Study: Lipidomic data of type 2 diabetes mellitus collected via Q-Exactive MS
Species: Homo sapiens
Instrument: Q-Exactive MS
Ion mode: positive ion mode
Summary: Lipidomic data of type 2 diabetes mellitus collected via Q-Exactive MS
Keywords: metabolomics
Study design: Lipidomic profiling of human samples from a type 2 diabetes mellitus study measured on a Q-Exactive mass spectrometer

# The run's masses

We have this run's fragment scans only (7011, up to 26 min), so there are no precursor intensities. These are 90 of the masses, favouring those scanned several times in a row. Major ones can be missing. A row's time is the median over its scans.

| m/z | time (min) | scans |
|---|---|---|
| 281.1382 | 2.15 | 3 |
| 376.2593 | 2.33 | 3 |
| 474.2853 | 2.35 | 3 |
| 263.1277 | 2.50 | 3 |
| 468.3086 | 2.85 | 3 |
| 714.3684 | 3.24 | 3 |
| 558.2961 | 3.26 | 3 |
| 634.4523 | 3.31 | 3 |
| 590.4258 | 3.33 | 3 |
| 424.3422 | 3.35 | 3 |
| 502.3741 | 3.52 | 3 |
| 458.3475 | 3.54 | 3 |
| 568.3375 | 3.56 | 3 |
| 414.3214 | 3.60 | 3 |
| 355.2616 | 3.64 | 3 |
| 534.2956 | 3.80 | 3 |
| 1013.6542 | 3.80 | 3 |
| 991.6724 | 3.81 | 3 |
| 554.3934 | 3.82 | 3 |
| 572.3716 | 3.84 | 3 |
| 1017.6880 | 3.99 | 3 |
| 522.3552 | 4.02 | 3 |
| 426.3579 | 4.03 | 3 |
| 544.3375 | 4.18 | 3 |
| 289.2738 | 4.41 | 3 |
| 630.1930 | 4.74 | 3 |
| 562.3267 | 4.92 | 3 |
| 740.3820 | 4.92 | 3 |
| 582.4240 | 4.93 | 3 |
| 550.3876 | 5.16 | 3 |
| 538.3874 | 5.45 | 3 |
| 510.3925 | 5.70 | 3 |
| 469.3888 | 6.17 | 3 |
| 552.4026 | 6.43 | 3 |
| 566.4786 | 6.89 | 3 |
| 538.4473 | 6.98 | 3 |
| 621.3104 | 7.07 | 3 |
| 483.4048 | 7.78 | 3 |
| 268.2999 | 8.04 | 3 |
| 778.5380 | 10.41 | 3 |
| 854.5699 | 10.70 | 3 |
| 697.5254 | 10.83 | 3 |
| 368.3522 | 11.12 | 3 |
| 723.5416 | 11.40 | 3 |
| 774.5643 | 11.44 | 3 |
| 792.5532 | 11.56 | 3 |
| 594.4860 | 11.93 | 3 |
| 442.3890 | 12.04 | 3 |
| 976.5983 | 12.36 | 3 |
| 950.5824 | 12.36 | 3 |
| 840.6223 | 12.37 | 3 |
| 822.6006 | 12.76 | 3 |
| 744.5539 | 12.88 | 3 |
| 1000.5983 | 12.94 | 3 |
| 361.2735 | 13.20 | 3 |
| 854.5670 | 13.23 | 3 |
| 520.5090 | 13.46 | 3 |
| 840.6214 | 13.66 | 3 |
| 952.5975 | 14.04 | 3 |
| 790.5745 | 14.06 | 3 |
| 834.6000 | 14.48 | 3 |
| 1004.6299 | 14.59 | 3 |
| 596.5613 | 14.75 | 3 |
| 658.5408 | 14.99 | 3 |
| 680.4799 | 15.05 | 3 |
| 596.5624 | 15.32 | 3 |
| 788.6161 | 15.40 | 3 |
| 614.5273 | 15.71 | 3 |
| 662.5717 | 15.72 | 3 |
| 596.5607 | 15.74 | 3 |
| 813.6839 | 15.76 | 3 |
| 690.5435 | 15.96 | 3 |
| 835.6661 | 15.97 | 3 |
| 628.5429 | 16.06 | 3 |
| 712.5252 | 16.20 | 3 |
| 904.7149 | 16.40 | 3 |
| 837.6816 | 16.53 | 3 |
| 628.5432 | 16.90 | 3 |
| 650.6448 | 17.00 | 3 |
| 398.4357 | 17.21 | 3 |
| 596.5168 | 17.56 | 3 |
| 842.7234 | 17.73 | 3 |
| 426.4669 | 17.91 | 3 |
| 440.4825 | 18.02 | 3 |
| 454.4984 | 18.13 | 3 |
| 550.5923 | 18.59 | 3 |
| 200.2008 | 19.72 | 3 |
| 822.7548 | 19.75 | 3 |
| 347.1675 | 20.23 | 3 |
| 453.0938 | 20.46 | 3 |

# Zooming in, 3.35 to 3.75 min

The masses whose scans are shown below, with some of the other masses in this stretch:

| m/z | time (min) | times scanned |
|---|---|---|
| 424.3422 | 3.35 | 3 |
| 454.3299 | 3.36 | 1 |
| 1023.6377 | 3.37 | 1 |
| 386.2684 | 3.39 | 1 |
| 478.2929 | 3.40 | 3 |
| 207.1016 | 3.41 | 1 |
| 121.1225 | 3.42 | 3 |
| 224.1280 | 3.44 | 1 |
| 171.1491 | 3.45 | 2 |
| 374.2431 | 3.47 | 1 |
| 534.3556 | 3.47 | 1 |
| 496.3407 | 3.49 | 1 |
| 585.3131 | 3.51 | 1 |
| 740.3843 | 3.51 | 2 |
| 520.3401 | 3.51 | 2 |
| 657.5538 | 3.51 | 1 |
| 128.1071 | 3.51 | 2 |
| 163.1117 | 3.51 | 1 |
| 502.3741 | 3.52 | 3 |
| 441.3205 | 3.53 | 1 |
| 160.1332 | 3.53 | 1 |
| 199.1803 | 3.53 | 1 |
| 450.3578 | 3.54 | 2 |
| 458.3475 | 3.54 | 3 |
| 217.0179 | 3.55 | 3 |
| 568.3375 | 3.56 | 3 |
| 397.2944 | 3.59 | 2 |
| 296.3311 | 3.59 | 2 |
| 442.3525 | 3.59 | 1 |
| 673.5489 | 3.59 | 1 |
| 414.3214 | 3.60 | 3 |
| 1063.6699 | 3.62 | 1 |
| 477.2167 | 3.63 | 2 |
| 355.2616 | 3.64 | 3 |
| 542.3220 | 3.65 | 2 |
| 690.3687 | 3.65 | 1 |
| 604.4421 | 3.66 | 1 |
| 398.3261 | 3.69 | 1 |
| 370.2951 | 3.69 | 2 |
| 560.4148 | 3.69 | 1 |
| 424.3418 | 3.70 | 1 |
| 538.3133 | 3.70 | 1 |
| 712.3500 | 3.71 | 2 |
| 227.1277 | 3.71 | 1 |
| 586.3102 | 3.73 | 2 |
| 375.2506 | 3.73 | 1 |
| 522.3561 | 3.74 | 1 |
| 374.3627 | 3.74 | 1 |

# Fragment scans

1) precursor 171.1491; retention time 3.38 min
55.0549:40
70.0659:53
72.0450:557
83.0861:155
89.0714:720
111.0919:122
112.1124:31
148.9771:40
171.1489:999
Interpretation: Ion C9H19N2O+, likely [M+H]+ of C9H18N2O; structure open. Estimated probability 0.92.
Peaks: 55.0549 C4H7+; 70.0659 C4H8N+; 72.0450 C3H6NO+ (C6H13N lost); 83.0861 C6H11+ (C3H8N2O lost); 89.0714 C3H9N2O+ (C6H10 lost); 111.0919 C6H11N2+ (C3H8O lost); 112.1124 C7H14N+ (C2H5NO lost); 171.1489 C9H19N2O+ precursor
Candidates for C9H18N2O [M+H]+, with the chance of each: 0.28 3-Cyclohexyl-1,1-dimethylurea, CN(C)C(=O)NC1CCCCC1; 0.72 not listed

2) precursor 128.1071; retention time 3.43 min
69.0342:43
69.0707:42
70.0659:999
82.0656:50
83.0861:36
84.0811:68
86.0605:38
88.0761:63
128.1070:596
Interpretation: Ion formula C7H14NO+; adduct and structure open. Estimated probability 0.99.
Peaks: 69.0342 C4H5O+ (C3H9N lost); 69.0707 C5H9+ (C2H5NO lost); 70.0659 C4H8N+ (C3H6O lost); 82.0656 C5H8N+ (C2H6O lost); 84.0811 C5H10N+ (C2H4O lost); 88.0761 C4H10NO+ (C3H4 lost); 128.1070 C7H14NO+ precursor

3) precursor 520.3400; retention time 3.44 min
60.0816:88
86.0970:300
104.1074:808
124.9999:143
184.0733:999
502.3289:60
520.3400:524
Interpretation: Level 3: LPC 18:2 | C26H50NO7P | [M+H]+.
Peaks: 60.0816 C3H10N+; 86.0970 C5H12N+; 104.1074 C5H14NO+; 124.9999 C2H6O4P+; 184.0733 C5H15NO4P+; 520.3400 C26H51NO7P+ precursor

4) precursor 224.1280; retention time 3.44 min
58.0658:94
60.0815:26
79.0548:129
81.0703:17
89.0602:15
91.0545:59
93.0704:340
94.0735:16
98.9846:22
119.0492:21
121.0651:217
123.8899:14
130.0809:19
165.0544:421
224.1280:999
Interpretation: Ion formula C12H18NO3+; adduct and structure open. Estimated probability 1.00.
Peaks: 58.0658 C3H8N+; 60.0815 C3H10N+; 79.0548 C6H7+; 81.0703 C6H9+; 91.0545 C7H7+; 93.0704 C7H9+; 119.0492 C8H7O+; 121.0651 C8H9O+; 165.0544 C9H9O3+ (C3H9N lost); 224.1280 C12H18NO3+ precursor
Candidates for C12H18NO3 [M]+, with the chance of each: 0.10 tyrosine betaine, C[N+](C)(C)C(Cc1ccc(O)cc1)C(=O)O; 0.05 C[N+](C)(C)CC(OC(=O)O)c1ccccc1 (in silico); 0.85 not listed

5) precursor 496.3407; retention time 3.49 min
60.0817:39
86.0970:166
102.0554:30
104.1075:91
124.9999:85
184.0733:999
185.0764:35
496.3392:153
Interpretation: [M+H]+ of LPC 16:0, C24H50NO7P (rule-based lipid annotation). Branching and the place of the chain on the backbone are not determined.
Peaks: 86.0970 C5H12N+; 104.1075 C5H14NO+; 124.9999 C2H6O4P+; 184.0733 C5H15NO4P+; 496.3392 C24H51NO7P+ precursor

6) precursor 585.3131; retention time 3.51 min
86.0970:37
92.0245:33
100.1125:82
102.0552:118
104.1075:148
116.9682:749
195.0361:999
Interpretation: Small ions: 104.1075 C5H14NO+, 102.0552 C4H8NO2+, 100.1125 C6H14N+.

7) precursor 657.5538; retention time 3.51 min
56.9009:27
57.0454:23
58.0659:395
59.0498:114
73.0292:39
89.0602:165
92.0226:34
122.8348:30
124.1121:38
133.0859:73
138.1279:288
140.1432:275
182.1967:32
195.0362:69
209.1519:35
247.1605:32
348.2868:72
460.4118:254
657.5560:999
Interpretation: Small ions: 138.1279 C9H16N+, 133.0859 C6H13O3+, 124.1121 C8H14N+, 89.0602 C4H9O2+, 73.0292 C3H5O2+, 59.0498 C3H7O+, 57.0454 C2H5N2+.

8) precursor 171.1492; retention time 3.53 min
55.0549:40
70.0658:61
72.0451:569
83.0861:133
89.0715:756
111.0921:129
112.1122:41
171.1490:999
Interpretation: Ion C9H19N2O+, likely [M+H]+ of C9H18N2O; structure open. Estimated probability 0.92.
Peaks: 55.0549 C4H7+; 70.0658 C4H8N+; 72.0451 C3H6NO+ (C6H13N lost); 83.0861 C6H11+ (C3H8N2O lost); 89.0715 C3H9N2O+ (C6H10 lost); 111.0921 C6H11N2+ (C3H8O lost); 112.1122 C7H14N+ (C2H5NO lost); 171.1490 C9H19N2O+ precursor
Candidates for C9H18N2O [M+H]+, with the chance of each: 0.28 3-Cyclohexyl-1,1-dimethylurea, CN(C)C(=O)NC1CCCCC1; 0.72 not listed

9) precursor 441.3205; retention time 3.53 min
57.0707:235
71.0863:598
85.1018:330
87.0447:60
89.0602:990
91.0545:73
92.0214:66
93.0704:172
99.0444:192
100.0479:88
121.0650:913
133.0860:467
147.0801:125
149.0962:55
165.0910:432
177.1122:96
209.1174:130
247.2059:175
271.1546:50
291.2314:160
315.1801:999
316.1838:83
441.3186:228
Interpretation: Ion formula C25H45O6+; adduct and structure open. Estimated probability 0.99. Likely class: Benzene and substituted derivatives.
Peaks: 57.0707 C4H9+; 71.0863 C5H11+; 85.1018 C6H13+; 87.0447 C4H7O2+; 91.0545 C7H7+; 93.0704 C7H9+; 99.0444 C5H7O2+; 121.0650 C8H9O+; 147.0801 C10H11O+; 149.0962 C10H13O+; 165.0910 C10H13O2+; 209.1174 C12H17O3+; 247.2059 C17H27O+; 271.1546 C14H23O5+; 441.3186 C25H45O6+ precursor

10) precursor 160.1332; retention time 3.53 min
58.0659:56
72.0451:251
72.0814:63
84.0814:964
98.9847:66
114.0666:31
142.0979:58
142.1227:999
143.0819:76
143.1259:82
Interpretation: Ion formula C8H18NO2+; adduct and structure open. Estimated probability 1.00.
Peaks: 58.0659 C3H8N+; 72.0451 C3H6NO+ (C5H12O lost); 72.0814 C4H10N+ (C4H8O2 lost); 84.0814 C5H10N+ (C3H8O2 lost); 142.1227 C8H16NO+ (H2O lost)

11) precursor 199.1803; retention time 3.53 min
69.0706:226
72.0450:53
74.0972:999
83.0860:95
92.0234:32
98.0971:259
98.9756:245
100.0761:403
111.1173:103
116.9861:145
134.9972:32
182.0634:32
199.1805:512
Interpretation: Ion C11H23N2O+, likely [M+H]+ of C11H22N2O; structure open. Estimated probability 0.96.
Peaks: 69.0706 C5H9+; 72.0450 C3H6NO+; 74.0972 C4H12N+; 83.0860 C6H11+; 98.0971 C6H12N+; 100.0761 C5H10NO+ (C6H13N lost); 111.1173 C8H15+ (C3H8N2O lost); 199.1805 C11H23N2O+ precursor
Candidates for C11H22N2O [M+H]+, with the chance of each: 0.13 3-cyclohexyl-1,1-diethylurea, CCN(CC)C(=O)NC1CCCCC1; 0.87 not listed

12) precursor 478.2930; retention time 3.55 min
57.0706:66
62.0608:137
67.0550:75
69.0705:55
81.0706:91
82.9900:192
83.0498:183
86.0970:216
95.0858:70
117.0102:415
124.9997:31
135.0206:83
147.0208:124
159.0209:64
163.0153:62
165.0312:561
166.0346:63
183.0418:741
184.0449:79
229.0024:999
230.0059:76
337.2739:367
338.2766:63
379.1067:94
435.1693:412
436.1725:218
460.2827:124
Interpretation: Lipid: LPE 18:2 (C23H44NO7P, [M+H]+).
Peaks: 57.0706 C4H9+; 62.0608 C2H8NO+; 67.0550 C5H7+; 69.0705 C5H9+; 81.0706 C6H9+; 82.9900 H4O3P+; 83.0498 C5H7O+; 95.0858 C7H11+; 135.0206 C4H8O3P+; 147.0208 C5H8O3P+; 159.0209 C6H8O3P+; 163.0153 C5H8O4P+; 165.0312 C5H10O4P+; 183.0418 C5H12O5P+; 337.2739 C21H37O3+; 460.2827 C23H43NO6P+ (H2O lost)

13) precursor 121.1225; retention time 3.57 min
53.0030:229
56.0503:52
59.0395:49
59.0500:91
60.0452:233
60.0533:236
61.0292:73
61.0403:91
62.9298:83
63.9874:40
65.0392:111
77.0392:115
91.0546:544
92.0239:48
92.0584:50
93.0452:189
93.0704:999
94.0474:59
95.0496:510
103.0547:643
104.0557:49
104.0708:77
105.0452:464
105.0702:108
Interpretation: Not annotated.

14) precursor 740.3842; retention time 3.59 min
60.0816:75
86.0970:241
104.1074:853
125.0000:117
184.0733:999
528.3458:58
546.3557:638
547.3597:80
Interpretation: Small ions: 104.1074 C5H14NO+, 86.0970 C5H12N+.

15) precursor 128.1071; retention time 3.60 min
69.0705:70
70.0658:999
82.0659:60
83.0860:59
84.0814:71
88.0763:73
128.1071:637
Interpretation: Ion formula C7H14NO+; adduct and structure open. Estimated probability 0.99.
Peaks: 69.0705 C5H9+ (C2H5NO lost); 70.0658 C4H8N+ (C3H6O lost); 82.0659 C5H8N+ (C2H6O lost); 83.0860 C6H11+ (CH3NO lost); 84.0814 C5H10N+ (C2H4O lost); 88.0763 C4H10NO+ (C3H4 lost); 128.1071 C7H14NO+ precursor

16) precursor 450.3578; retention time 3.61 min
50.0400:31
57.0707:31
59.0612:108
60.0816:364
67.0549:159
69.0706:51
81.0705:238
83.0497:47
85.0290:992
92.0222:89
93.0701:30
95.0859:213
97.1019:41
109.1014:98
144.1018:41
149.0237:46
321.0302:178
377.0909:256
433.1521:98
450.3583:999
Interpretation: Ion formula C27H48NO4+; adduct and structure open. Estimated probability 1.00.
Peaks: 60.0816 C3H10N+; 67.0549 C5H7+; 69.0706 C5H9+; 81.0705 C6H9+; 83.0497 C5H7O+; 85.0290 C4H5O2+; 95.0859 C7H11+; 97.1019 C7H13+; 109.1014 C8H13+; 144.1018 C7H14NO2+; 149.0237 C8H5O3+; 450.3583 C27H48NO4+ precursor

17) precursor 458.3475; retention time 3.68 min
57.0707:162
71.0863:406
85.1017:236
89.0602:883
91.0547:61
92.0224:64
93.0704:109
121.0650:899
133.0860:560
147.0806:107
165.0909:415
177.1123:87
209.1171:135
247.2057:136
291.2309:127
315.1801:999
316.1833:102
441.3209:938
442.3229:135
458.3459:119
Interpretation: Ion formula C25H48NO6+; adduct and structure open. Estimated probability 1.00. Likely class: Benzene and substituted derivatives.
Peaks: 57.0707 C4H9+; 71.0863 C5H11+; 85.1017 C6H13+; 91.0547 C7H7+; 93.0704 C7H9+; 121.0650 C8H9O+; 147.0806 C10H11O+; 165.0909 C10H13O2+; 209.1171 C12H17O3+; 247.2057 C17H27O+; 458.3459 C25H48NO6+ precursor

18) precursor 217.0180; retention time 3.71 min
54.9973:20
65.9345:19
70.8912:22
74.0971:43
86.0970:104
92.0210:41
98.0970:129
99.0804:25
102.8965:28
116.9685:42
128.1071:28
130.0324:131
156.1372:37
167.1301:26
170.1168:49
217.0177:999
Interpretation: No annotation.

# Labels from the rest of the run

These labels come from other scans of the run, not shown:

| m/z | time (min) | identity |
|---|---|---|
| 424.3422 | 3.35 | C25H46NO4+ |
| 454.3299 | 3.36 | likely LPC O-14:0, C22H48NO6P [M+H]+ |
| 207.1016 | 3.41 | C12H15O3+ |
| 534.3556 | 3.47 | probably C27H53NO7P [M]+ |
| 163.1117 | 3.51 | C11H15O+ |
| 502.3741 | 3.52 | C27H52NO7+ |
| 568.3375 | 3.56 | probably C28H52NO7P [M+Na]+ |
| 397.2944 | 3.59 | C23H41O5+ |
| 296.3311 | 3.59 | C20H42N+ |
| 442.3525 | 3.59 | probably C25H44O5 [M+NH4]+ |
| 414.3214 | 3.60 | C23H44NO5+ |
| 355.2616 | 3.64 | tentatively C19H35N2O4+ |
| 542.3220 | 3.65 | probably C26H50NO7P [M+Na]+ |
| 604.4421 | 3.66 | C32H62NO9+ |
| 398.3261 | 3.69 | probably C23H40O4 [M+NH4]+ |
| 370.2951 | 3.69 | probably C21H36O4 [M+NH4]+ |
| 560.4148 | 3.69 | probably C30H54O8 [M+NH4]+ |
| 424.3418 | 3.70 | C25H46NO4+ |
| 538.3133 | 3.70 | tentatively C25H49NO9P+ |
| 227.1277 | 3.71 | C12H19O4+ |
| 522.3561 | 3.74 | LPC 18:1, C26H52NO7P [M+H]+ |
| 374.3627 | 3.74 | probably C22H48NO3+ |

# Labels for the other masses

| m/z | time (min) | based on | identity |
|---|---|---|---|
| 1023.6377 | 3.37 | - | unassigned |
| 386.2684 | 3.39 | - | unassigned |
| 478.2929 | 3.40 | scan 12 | LPE 18:2, C23H44NO7P [M+H]+ |
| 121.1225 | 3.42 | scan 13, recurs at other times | unassigned (perhaps background, or a peak's tail) |
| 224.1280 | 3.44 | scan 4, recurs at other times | C12H18NO3+ (perhaps background, or a peak's tail) |
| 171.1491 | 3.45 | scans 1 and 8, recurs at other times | probably C9H18N2O [M+H]+ (perhaps background, or a peak's tail) |
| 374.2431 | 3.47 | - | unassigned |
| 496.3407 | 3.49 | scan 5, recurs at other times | LPC 16:0, C24H50NO7P [M+H]+ (perhaps background, or a peak's tail) |
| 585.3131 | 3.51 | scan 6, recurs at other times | unassigned (perhaps background, or a peak's tail) |
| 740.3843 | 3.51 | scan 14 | unassigned |
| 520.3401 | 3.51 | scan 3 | LPC 18:2, C26H50NO7P [M+H]+ |
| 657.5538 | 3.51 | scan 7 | unassigned |
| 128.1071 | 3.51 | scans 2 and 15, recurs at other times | C7H14NO+ (perhaps background, or a peak's tail) |
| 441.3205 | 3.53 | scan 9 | C25H45O6+ |
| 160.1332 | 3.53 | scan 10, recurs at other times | C8H18NO2+ (perhaps background, or a peak's tail) |
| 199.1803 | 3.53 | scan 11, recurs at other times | probably C11H22N2O [M+H]+ (perhaps background, or a peak's tail) |
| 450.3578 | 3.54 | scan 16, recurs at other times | C27H48NO4+ (perhaps background, or a peak's tail) |
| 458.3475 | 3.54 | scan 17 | C25H48NO6+ |
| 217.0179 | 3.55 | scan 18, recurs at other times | unassigned (perhaps background, or a peak's tail) |
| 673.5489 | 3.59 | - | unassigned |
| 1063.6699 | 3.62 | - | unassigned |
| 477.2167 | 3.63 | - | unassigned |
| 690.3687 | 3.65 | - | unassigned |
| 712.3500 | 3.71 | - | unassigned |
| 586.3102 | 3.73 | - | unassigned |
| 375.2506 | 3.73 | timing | probably [M+Na]+ of the molecule that gives 370.2951 (C21H36O4) |

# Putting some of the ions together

- At 3.69 min, 2 masses probably come from one molecule, C21H36O4: 370.2951 [M+NH4]+ and 375.2506 [M+Na]+.